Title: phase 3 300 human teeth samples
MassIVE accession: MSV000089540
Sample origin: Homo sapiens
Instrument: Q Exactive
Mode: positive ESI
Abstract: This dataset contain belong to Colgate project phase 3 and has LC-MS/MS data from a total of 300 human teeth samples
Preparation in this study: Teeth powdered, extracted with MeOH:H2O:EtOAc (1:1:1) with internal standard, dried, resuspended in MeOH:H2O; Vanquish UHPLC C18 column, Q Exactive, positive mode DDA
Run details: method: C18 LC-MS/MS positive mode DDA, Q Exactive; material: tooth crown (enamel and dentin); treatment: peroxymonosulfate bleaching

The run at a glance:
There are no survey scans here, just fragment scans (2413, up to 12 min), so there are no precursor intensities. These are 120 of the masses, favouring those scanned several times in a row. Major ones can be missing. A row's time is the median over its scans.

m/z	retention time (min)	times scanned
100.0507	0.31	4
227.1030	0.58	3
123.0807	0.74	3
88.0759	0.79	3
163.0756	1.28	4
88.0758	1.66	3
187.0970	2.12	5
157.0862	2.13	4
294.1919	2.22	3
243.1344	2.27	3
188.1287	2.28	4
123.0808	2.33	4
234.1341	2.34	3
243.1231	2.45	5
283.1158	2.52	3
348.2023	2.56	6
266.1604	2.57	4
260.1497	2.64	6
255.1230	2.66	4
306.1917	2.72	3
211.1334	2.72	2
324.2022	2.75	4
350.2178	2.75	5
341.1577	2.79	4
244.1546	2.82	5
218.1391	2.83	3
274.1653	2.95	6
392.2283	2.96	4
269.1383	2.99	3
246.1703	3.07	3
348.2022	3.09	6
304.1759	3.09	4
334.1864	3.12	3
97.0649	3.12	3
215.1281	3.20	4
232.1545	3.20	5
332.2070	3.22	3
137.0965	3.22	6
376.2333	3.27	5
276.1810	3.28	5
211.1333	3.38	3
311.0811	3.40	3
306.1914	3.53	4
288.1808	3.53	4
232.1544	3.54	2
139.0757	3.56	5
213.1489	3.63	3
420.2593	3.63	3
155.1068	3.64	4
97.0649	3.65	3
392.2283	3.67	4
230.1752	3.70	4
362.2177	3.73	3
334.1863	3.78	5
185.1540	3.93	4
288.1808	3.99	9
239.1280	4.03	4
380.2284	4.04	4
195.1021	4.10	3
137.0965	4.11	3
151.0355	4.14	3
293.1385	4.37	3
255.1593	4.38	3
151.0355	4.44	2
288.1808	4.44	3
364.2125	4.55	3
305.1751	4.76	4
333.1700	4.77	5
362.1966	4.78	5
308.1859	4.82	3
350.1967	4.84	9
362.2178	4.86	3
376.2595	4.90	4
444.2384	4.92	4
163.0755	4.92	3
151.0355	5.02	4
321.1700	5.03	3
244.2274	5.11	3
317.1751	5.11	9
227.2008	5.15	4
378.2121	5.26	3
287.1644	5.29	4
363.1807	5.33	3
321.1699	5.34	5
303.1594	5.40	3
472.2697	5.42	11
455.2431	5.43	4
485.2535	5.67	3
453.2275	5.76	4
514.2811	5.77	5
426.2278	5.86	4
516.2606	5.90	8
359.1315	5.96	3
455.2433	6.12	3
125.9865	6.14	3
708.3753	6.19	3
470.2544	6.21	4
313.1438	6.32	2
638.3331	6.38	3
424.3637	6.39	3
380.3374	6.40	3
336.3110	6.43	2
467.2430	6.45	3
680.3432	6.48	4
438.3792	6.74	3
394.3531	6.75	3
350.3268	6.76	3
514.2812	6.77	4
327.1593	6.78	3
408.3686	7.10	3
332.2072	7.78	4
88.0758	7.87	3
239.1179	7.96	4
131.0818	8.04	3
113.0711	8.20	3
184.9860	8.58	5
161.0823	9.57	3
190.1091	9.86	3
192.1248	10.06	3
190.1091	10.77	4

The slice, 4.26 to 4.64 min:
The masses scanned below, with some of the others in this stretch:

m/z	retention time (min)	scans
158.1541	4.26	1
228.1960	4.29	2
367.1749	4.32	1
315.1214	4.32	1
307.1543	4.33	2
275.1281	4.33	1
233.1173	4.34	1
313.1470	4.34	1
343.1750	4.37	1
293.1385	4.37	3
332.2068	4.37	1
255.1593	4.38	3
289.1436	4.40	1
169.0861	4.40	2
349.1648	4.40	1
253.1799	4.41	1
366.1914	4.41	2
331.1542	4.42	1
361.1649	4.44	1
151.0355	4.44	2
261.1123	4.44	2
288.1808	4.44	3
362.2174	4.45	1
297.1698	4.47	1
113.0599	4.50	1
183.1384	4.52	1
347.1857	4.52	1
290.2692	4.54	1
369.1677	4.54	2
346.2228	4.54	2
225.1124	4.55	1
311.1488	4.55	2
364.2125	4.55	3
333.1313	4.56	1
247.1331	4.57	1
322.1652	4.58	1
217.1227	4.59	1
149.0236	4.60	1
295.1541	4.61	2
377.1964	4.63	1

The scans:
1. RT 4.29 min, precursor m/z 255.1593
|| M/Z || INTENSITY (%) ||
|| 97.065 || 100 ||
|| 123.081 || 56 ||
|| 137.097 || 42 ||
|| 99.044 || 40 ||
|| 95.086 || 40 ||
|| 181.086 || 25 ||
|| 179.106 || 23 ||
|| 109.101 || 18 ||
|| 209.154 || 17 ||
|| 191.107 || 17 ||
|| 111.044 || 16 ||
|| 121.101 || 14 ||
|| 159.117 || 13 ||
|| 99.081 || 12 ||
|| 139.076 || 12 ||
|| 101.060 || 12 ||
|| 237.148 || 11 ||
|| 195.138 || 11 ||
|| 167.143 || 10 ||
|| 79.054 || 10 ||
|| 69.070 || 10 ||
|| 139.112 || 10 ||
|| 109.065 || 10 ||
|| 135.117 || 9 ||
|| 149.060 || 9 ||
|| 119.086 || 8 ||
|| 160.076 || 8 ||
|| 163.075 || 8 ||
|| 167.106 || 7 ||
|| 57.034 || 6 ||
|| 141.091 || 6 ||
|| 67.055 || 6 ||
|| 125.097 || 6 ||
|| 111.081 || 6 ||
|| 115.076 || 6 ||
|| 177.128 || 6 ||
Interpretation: The ion is C14H23O4+.
Fragment ions:
  57.034 C3H5O+
  67.055 C5H7+
  69.070 C5H9+
  79.054 C6H7+
  95.086 C7H11+
  97.065 C6H9O+
  99.044 C5H7O2+
  99.081 C6H11O+
  101.060 C5H9O2+
  109.065 C7H9O+
  109.101 C8H13+
  111.044 C6H7O2+
  111.081 C7H11O+
  115.076 C6H11O2+
  119.086 C9H11+
  121.101 C9H13+
  125.097 C8H13O+
  135.117 C10H15+
  137.097 C9H13O+
  139.076 C8H11O2+
  139.112 C9H15O+
  141.091 C8H13O2+
  159.117 C12H15+
  167.106 C10H15O2+ (C4H8O2 lost)
  167.143 C11H19O+ (C3H4O3 lost)
  177.128 C12H17O+ (C2H6O3 lost)
  179.106 C11H15O2+ (C3H8O2 lost)
  181.086 C10H13O3+ (C4H10O lost)
  191.107 C12H15O2+
  195.138 C12H19O2+ (C2H4O2 lost)
  209.154 C13H21O2+ (CH2O2 lost)

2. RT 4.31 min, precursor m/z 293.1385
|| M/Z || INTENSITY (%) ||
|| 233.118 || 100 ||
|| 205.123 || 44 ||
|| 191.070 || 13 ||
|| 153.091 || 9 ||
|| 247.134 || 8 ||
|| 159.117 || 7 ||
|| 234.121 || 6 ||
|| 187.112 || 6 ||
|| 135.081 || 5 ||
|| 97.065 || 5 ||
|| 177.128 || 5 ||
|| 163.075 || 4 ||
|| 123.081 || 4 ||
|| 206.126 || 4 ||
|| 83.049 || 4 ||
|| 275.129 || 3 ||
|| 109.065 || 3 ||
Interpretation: The ion is C16H21O5+.
Fragment ions:
  97.065 C6H9O+
  135.081 C9H11O+
  153.091 C9H13O2+
  159.117 C12H15+
  177.128 C12H17O+
  187.112 C13H15O+
  191.070 C11H11O3+
  205.123 C13H17O2+ (C3H4O3 lost)
  233.118 C14H17O3+ (C2H4O2 lost)
  247.134 C15H19O3+ (CH2O2 lost)

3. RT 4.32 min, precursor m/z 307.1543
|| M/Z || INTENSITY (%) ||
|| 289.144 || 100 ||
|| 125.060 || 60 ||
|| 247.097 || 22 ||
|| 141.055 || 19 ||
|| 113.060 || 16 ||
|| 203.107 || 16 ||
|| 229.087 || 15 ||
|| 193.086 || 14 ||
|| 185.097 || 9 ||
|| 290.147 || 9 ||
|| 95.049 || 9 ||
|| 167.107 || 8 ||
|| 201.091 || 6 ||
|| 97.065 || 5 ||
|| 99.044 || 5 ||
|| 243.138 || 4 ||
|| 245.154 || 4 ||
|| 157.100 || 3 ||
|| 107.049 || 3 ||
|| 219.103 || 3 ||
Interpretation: Likely formula C17H22O5 ([M+H]+, ion C17H23O5+).
Fragment ions:
  95.049 C6H7O+
  97.065 C6H9O+
  99.044 C5H7O2+
  113.060 C6H9O2+
  125.060 C7H9O2+
  141.055 C7H9O3+
  167.107 C10H15O2+
  185.097 C13H13O+
  193.086 C11H13O3+
  201.091 C13H13O2+
  203.107 C13H15O2+
  229.087 C14H13O3+
  243.138 C16H19O2+ (CH2O2 + H2O lost)
  247.097 C14H15O4+ (C3H8O lost)
  289.144 C17H21O4+ (H2O lost)

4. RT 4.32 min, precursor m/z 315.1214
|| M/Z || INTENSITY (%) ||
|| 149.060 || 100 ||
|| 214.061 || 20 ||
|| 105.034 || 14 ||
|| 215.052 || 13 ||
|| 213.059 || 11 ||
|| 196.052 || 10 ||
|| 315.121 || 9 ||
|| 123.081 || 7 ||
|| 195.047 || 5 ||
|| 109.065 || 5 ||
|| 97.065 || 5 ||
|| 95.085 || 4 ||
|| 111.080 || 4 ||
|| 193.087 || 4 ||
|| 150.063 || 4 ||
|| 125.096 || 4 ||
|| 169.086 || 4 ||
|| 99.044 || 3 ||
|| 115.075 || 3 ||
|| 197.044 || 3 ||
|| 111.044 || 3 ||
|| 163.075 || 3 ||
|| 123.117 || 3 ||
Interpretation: The ion is C16H20NaO5+. Another ion of the same compound would help confirm this.
Fragment ions:
  97.065 C6H9O+
  105.034 C7H5O+
  109.065 C7H9O+
  149.060 C9H9O2+
  214.061 C11H11NaO3+•
  315.121 C16H20NaO5+ precursor

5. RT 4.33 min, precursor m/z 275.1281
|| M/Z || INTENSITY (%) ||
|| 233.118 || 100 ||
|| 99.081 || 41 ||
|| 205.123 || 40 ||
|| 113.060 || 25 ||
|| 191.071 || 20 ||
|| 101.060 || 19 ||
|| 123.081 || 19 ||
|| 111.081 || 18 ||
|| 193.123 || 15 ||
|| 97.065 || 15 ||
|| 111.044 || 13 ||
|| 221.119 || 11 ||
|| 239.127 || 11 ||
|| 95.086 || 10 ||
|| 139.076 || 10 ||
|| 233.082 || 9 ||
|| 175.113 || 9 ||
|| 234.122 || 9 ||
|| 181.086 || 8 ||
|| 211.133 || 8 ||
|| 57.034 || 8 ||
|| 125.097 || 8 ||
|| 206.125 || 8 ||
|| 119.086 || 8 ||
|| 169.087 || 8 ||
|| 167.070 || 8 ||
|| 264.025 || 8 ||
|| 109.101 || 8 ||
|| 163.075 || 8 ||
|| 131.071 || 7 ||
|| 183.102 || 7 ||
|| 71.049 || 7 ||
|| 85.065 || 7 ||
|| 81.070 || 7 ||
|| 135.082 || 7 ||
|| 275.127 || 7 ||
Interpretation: The ion is C16H19O4+.
Fragment ions:
  57.034 C3H5O+
  71.049 C4H7O+
  81.070 C6H9+
  85.065 C5H9O+
  95.086 C7H11+
  97.065 C6H9O+
  99.081 C6H11O+
  101.060 C5H9O2+
  109.101 C8H13+
  111.044 C6H7O2+
  111.081 C7H11O+
  113.060 C6H9O2+
  119.086 C9H11+
  125.097 C8H13O+
  131.071 C6H11O3+
  139.076 C8H11O2+
  163.075 C10H11O2+
  167.070 C9H11O3+
  169.087 C9H13O3+
  175.113 C12H15O+
  181.086 C10H13O3+ (C6H6O lost)
  183.102 C10H15O3+ (C6H4O lost)
  191.071 C11H11O3+ (C5H8O lost)
  193.123 C12H17O2+ (C4H2O2 lost)
  205.123 C13H17O2+ (C3H2O2 lost)
  221.119 C13H17O3+ (C3H2O lost)
  233.082 C13H13O4+ (C3H6 lost)
  233.118 C14H17O3+ (C2H2O lost)
  275.127 C16H19O4+ precursor

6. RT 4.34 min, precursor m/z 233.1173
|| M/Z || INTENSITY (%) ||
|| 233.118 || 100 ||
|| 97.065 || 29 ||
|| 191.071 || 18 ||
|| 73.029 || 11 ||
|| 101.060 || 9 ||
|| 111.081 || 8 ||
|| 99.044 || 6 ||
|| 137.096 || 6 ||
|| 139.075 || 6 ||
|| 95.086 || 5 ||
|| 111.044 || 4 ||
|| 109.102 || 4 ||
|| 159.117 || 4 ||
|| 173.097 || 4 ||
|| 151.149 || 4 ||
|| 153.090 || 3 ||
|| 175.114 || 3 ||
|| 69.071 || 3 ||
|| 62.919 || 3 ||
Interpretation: The ion is C14H17O3+. Likely class: Benzene and substituted derivatives.
Fragment ions:
  69.071 C5H9+
  73.029 C3H5O2+
  95.086 C7H11+
  97.065 C6H9O+
  99.044 C5H7O2+
  101.060 C5H9O2+
  109.102 C8H13+
  111.044 C6H7O2+
  111.081 C7H11O+
  137.096 C9H13O+ (C5H4O2 lost)
  139.075 C8H11O2+ (C6H6O lost)
  159.117 C12H15+ (C2H2O3 lost)
  173.097 C12H13O+ (C2H4O2 lost)
  191.071 C11H11O3+ (C3H6 lost)
  233.118 C14H17O3+ precursor

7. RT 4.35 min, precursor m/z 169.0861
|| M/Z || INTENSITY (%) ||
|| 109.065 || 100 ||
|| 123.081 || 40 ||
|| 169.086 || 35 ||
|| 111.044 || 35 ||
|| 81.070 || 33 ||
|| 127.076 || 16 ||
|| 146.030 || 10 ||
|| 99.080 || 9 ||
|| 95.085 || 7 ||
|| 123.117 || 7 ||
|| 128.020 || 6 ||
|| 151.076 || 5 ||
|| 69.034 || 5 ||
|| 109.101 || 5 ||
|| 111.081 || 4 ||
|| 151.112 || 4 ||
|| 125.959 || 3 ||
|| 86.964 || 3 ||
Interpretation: The ion is C9H13O3+.
Fragment ions:
  69.034 C4H5O+
  81.070 C6H9+ (C3H4O3 lost)
  95.085 C7H11+ (C2H2O3 lost)
  99.080 C6H11O+ (C3H2O2 lost)
  109.065 C7H9O+ (C2H4O2 lost)
  111.044 C6H7O2+ (C3H6O lost)
  127.076 C7H11O2+ (C2H2O lost)
  151.076 C9H11O2+ (H2O lost)
  169.086 C9H13O3+ precursor

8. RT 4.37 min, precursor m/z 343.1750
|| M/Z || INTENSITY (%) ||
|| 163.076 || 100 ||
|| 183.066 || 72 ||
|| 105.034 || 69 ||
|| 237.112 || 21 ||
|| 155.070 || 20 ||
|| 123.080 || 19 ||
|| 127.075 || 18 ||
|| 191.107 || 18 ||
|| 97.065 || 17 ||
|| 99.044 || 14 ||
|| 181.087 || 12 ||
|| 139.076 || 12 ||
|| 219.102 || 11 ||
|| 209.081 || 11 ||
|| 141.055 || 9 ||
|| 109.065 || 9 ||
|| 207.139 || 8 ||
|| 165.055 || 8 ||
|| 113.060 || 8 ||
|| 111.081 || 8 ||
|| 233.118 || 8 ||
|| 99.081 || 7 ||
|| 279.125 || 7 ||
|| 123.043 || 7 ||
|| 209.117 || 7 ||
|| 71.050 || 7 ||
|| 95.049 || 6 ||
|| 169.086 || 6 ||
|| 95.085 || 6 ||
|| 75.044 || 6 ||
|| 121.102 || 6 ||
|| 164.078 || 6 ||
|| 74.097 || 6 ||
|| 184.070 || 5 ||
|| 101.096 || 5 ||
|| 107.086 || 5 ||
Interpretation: Ranked ion formulas (unconfirmed): C17H27O7+, score 0.65. Under C17H27O7+: assigned product ions: 237.112 C13H17O4+, 233.118 C14H17O3+, 209.117 C12H17O3+, 209.081 C11H13O4+, 207.139 C13H19O2+, 191.107 C12H15O2+, 183.066 C9H11O4+, 181.087 C10H13O3+, 169.086 C9H13O3+, 165.055 C9H9O3+, 163.076 C10H11O2+, 155.070 C8H11O3+, 141.055 C7H9O3+, 139.076 C8H11O2+, 127.075 C7H11O2+, 121.102 C9H13+, 113.060 C6H9O2+, 111.081 C7H11O+, 109.065 C7H9O+, 107.086 C8H11+, 105.034 C7H5O+, 101.096 C6H13O+, 99.081 C6H11O+, 99.044 C5H7O2+, 97.065 C6H9O+, 95.085 C7H11+, 95.049 C6H7O+, 75.044 C3H7O2+, 71.050 C4H7O+.

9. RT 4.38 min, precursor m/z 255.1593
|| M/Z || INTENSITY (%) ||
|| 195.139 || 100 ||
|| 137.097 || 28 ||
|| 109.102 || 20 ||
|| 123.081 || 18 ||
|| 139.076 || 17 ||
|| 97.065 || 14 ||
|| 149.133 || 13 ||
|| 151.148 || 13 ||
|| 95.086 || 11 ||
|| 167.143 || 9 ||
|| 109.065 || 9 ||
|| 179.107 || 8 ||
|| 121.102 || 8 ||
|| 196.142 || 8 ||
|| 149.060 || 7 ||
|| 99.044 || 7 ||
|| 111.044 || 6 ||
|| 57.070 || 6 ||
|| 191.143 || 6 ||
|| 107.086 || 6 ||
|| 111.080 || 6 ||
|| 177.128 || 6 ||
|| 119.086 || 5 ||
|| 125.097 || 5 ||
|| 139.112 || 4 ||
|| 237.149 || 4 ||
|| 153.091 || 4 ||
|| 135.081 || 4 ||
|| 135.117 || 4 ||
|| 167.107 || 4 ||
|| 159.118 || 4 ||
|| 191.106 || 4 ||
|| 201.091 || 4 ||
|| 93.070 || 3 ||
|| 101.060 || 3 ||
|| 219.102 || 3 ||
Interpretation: The ion is C14H23O4+.
Fragment ions:
  57.070 C4H9+
  95.086 C7H11+
  97.065 C6H9O+
  99.044 C5H7O2+
  107.086 C8H11+
  109.065 C7H9O+
  109.102 C8H13+
  111.044 C6H7O2+
  111.080 C7H11O+
  119.086 C9H11+
  121.102 C9H13+
  125.097 C8H13O+
  135.081 C9H11O+
  135.117 C10H15+
  137.097 C9H13O+
  139.076 C8H11O2+
  139.112 C9H15O+
  149.133 C11H17+
  151.148 C11H19+
  153.091 C9H13O2+
  167.107 C10H15O2+ (C4H8O2 lost)
  167.143 C11H19O+ (C3H4O3 lost)
  177.128 C12H17O+ (C2H6O3 lost)
  179.107 C11H15O2+ (C3H8O2 lost)
  191.143 C13H19O+ (CH2O2 + H2O lost)
  195.139 C12H19O2+ (C2H4O2 lost)
  237.149 C14H21O3+ (H2O lost)

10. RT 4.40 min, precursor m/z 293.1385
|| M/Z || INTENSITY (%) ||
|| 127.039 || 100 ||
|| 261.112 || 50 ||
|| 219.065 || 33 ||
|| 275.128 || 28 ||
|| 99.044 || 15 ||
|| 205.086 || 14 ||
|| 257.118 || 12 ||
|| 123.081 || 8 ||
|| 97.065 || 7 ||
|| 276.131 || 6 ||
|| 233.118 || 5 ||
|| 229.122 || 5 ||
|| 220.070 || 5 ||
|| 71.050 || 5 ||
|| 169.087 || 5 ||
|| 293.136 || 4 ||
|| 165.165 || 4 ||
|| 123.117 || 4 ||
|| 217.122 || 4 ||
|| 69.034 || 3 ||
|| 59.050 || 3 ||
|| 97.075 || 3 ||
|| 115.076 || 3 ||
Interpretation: Ion formula probably C16H21O5+.
Fragment ions:
  71.050 C4H7O+
  97.065 C6H9O+
  99.044 C5H7O2+
  127.039 C6H7O3+
  169.087 C9H13O3+
  205.086 C12H13O3+ (C4H8O2 lost)
  219.065 C12H11O4+ (C4H10O lost)
  229.122 C15H17O2+ (CH2O2 + H2O lost)
  233.118 C14H17O3+ (C2H4O2 lost)
  257.118 C16H17O3+ (2 H2O lost)
  261.112 C15H17O4+ (CH4O lost)
  275.128 C16H19O4+ (H2O lost)
  293.136 C16H21O5+ precursor

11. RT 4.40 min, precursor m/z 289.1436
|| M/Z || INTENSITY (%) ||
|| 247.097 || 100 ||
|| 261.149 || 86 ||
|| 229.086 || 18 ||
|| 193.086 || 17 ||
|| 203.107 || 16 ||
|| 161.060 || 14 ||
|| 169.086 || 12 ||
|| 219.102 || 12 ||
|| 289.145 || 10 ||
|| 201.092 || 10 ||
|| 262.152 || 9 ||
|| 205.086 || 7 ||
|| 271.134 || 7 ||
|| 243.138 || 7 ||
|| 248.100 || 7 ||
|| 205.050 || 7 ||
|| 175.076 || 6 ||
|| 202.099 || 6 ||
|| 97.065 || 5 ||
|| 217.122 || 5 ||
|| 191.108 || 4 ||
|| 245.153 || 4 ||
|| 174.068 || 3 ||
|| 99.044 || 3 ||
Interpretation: Comes out with scan 3, and together they fit one molecule, C17H22O5, as [M+H]+ there and [M+H-H2O]+ here. The ion is then C17H21O4+.
Fragment ions:
  97.065 C6H9O+
  161.060 C10H9O2+
  169.086 C9H13O3+
  175.076 C11H11O2+
  191.108 C12H15O2+ (C5H6O2 lost)
  193.086 C11H13O3+ (C6H8O lost)
  201.092 C13H13O2+ (C4H8O2 lost)
  203.107 C13H15O2+ (C4H6O2 lost)
  205.050 C11H9O4+ (C6H12 lost)
  205.086 C12H13O3+ (C5H8O lost)
  217.122 C14H17O2+ (C3H4O2 lost)
  219.102 C13H15O3+ (C4H6O lost)
  229.086 C14H13O3+ (C3H8O lost)
  243.138 C16H19O2+ (CH2O2 lost)
  247.097 C14H15O4+ (C3H6 lost)
  261.149 C16H21O3+ (CO lost)
  271.134 C17H19O3+ (H2O lost)
  289.145 C17H21O4+ precursor

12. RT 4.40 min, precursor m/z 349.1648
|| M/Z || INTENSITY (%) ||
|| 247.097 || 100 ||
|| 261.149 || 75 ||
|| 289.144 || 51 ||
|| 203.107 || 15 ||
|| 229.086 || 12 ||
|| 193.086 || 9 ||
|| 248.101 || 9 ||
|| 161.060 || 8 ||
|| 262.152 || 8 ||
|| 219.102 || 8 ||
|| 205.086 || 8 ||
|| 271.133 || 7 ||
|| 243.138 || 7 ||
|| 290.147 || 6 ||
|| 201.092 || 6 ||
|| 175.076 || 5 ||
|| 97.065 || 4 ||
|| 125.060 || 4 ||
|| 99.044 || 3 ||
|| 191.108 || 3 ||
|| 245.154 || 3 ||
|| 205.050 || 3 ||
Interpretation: Likely formula C19H24O6 ([M+H]+, ion C19H25O6+).
Fragment ions:
  97.065 C6H9O+
  125.060 C7H9O2+
  161.060 C10H9O2+
  175.076 C11H11O2+
  193.086 C11H13O3+
  201.092 C13H13O2+
  203.107 C13H15O2+
  205.086 C12H13O3+
  219.102 C13H15O3+
  229.086 C14H13O3+
  243.138 C16H19O2+
  247.097 C14H15O4+
  261.149 C16H21O3+ (C3H4O3 lost)
  271.133 C17H19O3+ (C2H6O3 lost)
  289.144 C17H21O4+ (C2H4O2 lost)

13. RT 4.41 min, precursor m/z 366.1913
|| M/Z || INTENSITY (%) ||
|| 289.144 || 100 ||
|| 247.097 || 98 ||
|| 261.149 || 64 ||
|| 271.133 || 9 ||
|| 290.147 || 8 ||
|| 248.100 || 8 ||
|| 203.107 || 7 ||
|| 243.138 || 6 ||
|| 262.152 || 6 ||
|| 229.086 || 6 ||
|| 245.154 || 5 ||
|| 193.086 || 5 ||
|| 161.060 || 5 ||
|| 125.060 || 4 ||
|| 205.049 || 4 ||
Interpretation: Elutes with scan 12, and together they fit one molecule, C19H24O6, as [M+H]+ there and [M+NH4]+ here. That would make the ion C19H28NO6+.
Fragment ions:
  161.060 C10H9O2+
  193.086 C11H13O3+
  203.107 C13H15O2+
  243.138 C16H19O2+
  245.154 C16H21O2+
  247.097 C14H15O4+
  261.149 C16H21O3+
  271.133 C17H19O3+
  289.144 C17H21O4+ (C2H7NO2 lost)

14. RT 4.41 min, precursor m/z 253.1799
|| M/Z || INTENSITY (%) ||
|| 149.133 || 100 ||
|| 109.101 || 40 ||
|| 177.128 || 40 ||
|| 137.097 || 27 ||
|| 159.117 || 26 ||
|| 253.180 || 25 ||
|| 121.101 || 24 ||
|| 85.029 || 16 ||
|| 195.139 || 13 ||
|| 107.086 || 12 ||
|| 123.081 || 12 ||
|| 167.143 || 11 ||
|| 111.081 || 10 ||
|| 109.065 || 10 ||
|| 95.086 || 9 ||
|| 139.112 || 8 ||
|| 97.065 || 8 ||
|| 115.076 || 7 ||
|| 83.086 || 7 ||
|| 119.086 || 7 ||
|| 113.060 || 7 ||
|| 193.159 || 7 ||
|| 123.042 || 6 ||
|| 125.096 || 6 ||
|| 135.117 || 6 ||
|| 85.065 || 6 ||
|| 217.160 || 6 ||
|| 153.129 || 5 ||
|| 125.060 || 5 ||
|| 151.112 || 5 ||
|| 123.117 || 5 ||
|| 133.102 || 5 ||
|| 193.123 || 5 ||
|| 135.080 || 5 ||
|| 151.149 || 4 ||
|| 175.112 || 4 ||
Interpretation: Level 3: related to the [M+H-H2O]+ ion of 5-(6-Methyl-6-hydroxyheptyl)furan-2(5H)-one, CC(C)(O)CCCCCC1C=CC(=O)O1, with +C3H6O (+58.0419 Da). Ion formula C15H25O3+. The formula is firmer than the structure.
Fragment ions:
  83.086 C6H11+
  95.086 C7H11+
  97.065 C6H9O+
  107.086 C8H11+
  109.065 C7H9O+
  109.101 C8H13+
  111.081 C7H11O+
  113.060 C6H9O2+
  115.076 C6H11O2+
  119.086 C9H11+
  121.101 C9H13+
  123.117 C9H15+
  125.060 C7H9O2+
  125.096 C8H13O+
  133.102 C10H13+
  135.080 C9H11O+
  135.117 C10H15+
  137.097 C9H13O+
  139.112 C9H15O+
  149.133 C11H17+
  151.112 C10H15O+
  159.117 C12H15+
  167.143 C11H19O+ (C4H6O2 lost)
  175.112 C12H15O+
  177.128 C12H17O+ (C3H8O2 lost)
  193.123 C12H17O2+ (C3H8O lost)
  193.159 C13H21O+ (C2H4O2 lost)
  195.139 C12H19O2+ (C3H6O lost)
  253.180 C15H25O3+ precursor

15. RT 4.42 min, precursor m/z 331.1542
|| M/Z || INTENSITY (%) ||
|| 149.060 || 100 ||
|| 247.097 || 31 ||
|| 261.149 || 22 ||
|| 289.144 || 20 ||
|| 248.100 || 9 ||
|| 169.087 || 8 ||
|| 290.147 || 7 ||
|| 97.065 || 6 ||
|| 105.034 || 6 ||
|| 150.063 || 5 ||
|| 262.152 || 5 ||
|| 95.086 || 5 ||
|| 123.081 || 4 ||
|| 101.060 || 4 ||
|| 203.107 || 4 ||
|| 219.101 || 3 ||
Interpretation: The ion is C19H23O5+.
Fragment ions:
  95.086 C7H11+
  97.065 C6H9O+
  101.060 C5H9O2+
  105.034 C7H5O+
  149.060 C9H9O2+
  169.087 C9H13O3+
  247.097 C14H15O4+ (C5H8O lost)
  261.149 C16H21O3+ (C3H2O2 lost)
  289.144 C17H21O4+ (C2H2O lost)

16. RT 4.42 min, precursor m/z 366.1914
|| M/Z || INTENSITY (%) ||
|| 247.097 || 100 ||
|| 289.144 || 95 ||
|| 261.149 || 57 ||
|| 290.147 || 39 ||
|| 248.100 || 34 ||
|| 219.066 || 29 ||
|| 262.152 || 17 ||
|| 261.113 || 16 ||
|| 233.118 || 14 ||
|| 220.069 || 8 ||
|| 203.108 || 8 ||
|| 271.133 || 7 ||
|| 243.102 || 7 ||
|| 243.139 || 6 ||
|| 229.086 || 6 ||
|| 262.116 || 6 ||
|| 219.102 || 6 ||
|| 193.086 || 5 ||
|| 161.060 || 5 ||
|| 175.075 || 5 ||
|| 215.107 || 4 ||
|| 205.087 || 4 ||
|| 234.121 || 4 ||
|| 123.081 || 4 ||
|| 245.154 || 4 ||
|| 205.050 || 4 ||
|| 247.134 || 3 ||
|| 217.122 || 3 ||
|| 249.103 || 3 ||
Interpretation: Elutes with scan 12, and the two masses fit one molecule, C19H24O6, as [M+H]+ there and [M+NH4]+ here. The ion is then C19H28NO6+.
Fragment ions:
  161.060 C10H9O2+
  175.075 C11H11O2+
  193.086 C11H13O3+
  203.108 C13H15O2+
  205.087 C12H13O3+
  215.107 C14H15O2+
  219.066 C12H11O4+
  219.102 C13H15O3+
  233.118 C14H17O3+
  243.139 C16H19O2+
  247.097 C14H15O4+
  261.113 C15H17O4+
  261.149 C16H21O3+
  271.133 C17H19O3+
  289.144 C17H21O4+ (C2H7NO2 lost)

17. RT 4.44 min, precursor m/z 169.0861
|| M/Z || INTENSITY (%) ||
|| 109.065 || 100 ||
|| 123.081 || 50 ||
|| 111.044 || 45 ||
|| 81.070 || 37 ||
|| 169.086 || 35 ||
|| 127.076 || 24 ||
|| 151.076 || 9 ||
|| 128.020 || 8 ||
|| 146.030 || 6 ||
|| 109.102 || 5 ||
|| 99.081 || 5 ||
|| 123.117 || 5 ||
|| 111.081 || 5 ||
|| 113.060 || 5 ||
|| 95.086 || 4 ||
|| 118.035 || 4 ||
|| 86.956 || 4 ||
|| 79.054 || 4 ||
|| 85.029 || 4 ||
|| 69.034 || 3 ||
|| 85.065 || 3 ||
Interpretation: The ion is C9H13O3+.
Fragment ions:
  81.070 C6H9+ (C3H4O3 lost)
  95.086 C7H11+ (C2H2O3 lost)
  99.081 C6H11O+ (C3H2O2 lost)
  109.065 C7H9O+ (C2H4O2 lost)
  111.044 C6H7O2+ (C3H6O lost)
  111.081 C7H11O+ (C2H2O2 lost)
  113.060 C6H9O2+ (C3H4O lost)
  127.076 C7H11O2+ (C2H2O lost)
  151.076 C9H11O2+ (H2O lost)
  169.086 C9H13O3+ precursor

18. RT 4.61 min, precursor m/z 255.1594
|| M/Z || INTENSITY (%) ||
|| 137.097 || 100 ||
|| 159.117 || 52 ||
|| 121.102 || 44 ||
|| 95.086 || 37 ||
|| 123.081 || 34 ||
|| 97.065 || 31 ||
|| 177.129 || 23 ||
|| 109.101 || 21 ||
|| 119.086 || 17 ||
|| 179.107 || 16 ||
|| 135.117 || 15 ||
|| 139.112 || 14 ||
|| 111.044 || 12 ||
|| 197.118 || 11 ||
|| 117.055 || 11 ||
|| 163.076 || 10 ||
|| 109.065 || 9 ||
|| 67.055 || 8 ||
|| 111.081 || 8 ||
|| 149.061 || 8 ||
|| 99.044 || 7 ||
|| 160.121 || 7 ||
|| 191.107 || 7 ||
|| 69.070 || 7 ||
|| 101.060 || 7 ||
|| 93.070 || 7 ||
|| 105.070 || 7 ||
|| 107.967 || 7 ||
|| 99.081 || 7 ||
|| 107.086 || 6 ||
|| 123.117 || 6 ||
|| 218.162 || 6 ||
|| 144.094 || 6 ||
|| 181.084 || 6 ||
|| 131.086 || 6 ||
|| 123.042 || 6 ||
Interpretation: The ion is C14H23O4+.
Fragment ions:
  67.055 C5H7+
  69.070 C5H9+
  93.070 C7H9+
  95.086 C7H11+
  97.065 C6H9O+
  99.044 C5H7O2+
  99.081 C6H11O+
  101.060 C5H9O2+
  105.070 C8H9+
  107.086 C8H11+
  109.065 C7H9O+
  109.101 C8H13+
  111.044 C6H7O2+
  111.081 C7H11O+
  117.055 C5H9O3+
  119.086 C9H11+
  121.102 C9H13+
  123.117 C9H15+
  131.086 C10H11+
  135.117 C10H15+
  137.097 C9H13O+
  139.112 C9H15O+
  159.117 C12H15+
  177.129 C12H17O+ (C2H6O3 lost)
  179.107 C11H15O2+ (C3H8O2 lost)
  191.107 C12H15O2+
  197.118 C11H17O3+ (C3H6O lost)

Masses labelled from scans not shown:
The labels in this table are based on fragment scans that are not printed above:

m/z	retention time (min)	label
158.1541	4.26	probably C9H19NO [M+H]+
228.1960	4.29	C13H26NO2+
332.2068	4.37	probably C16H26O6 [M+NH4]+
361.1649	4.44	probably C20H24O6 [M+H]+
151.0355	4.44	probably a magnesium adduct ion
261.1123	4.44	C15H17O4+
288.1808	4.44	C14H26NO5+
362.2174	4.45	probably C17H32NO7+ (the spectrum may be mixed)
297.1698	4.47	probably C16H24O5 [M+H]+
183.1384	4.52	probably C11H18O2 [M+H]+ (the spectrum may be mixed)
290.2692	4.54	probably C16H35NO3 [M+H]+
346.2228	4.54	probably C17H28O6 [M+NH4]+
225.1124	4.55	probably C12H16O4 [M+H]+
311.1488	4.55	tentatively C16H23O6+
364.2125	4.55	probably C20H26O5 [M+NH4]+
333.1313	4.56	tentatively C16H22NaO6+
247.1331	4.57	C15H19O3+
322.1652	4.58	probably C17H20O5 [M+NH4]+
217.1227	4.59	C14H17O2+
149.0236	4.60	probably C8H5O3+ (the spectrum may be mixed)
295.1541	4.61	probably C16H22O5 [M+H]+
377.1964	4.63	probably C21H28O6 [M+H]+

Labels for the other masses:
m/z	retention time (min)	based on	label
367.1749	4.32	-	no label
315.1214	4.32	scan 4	probably C16H20NaO5+
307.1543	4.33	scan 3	probably C17H22O5 [M+H]+
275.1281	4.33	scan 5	C16H19O4+
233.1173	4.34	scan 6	C14H17O3+
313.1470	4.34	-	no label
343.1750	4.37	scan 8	no label
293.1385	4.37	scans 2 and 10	C16H21O5+
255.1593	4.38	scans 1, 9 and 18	C14H23O4+
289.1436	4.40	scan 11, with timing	probably [M+H-H2O]+ of the molecule that gives 307.1543 (C17H22O5)
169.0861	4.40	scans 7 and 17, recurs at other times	C9H13O3+ (perhaps background, or a peak's tail)
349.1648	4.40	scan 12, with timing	probably [M+H]+ of the molecule that gives 366.1914 (C19H24O6)
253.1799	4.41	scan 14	C15H25O3+
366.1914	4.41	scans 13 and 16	probably C19H24O6 [M+NH4]+
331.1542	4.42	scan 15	C19H23O5+
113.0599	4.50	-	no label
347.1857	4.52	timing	probably [M+H]+ of the molecule that gives 364.2125 (C20H26O5)
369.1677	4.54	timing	probably [M+Na]+ of the molecule that gives 364.2125 (C20H26O5)

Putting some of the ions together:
- At 4.33 min, 2 masses probably come from one molecule, C17H22O5: 307.1543 [M+H]+ and 289.1436 [M+H-H2O]+.
- At 4.41 min, 2 masses probably come from one molecule, C19H24O6: 366.1914 [M+NH4]+ and 349.1648 [M+H]+.
- At 4.55 min, 3 masses probably come from one molecule, C20H26O5: 364.2125 [M+NH4]+, 347.1857 [M+H]+ and 369.1677 [M+Na]+.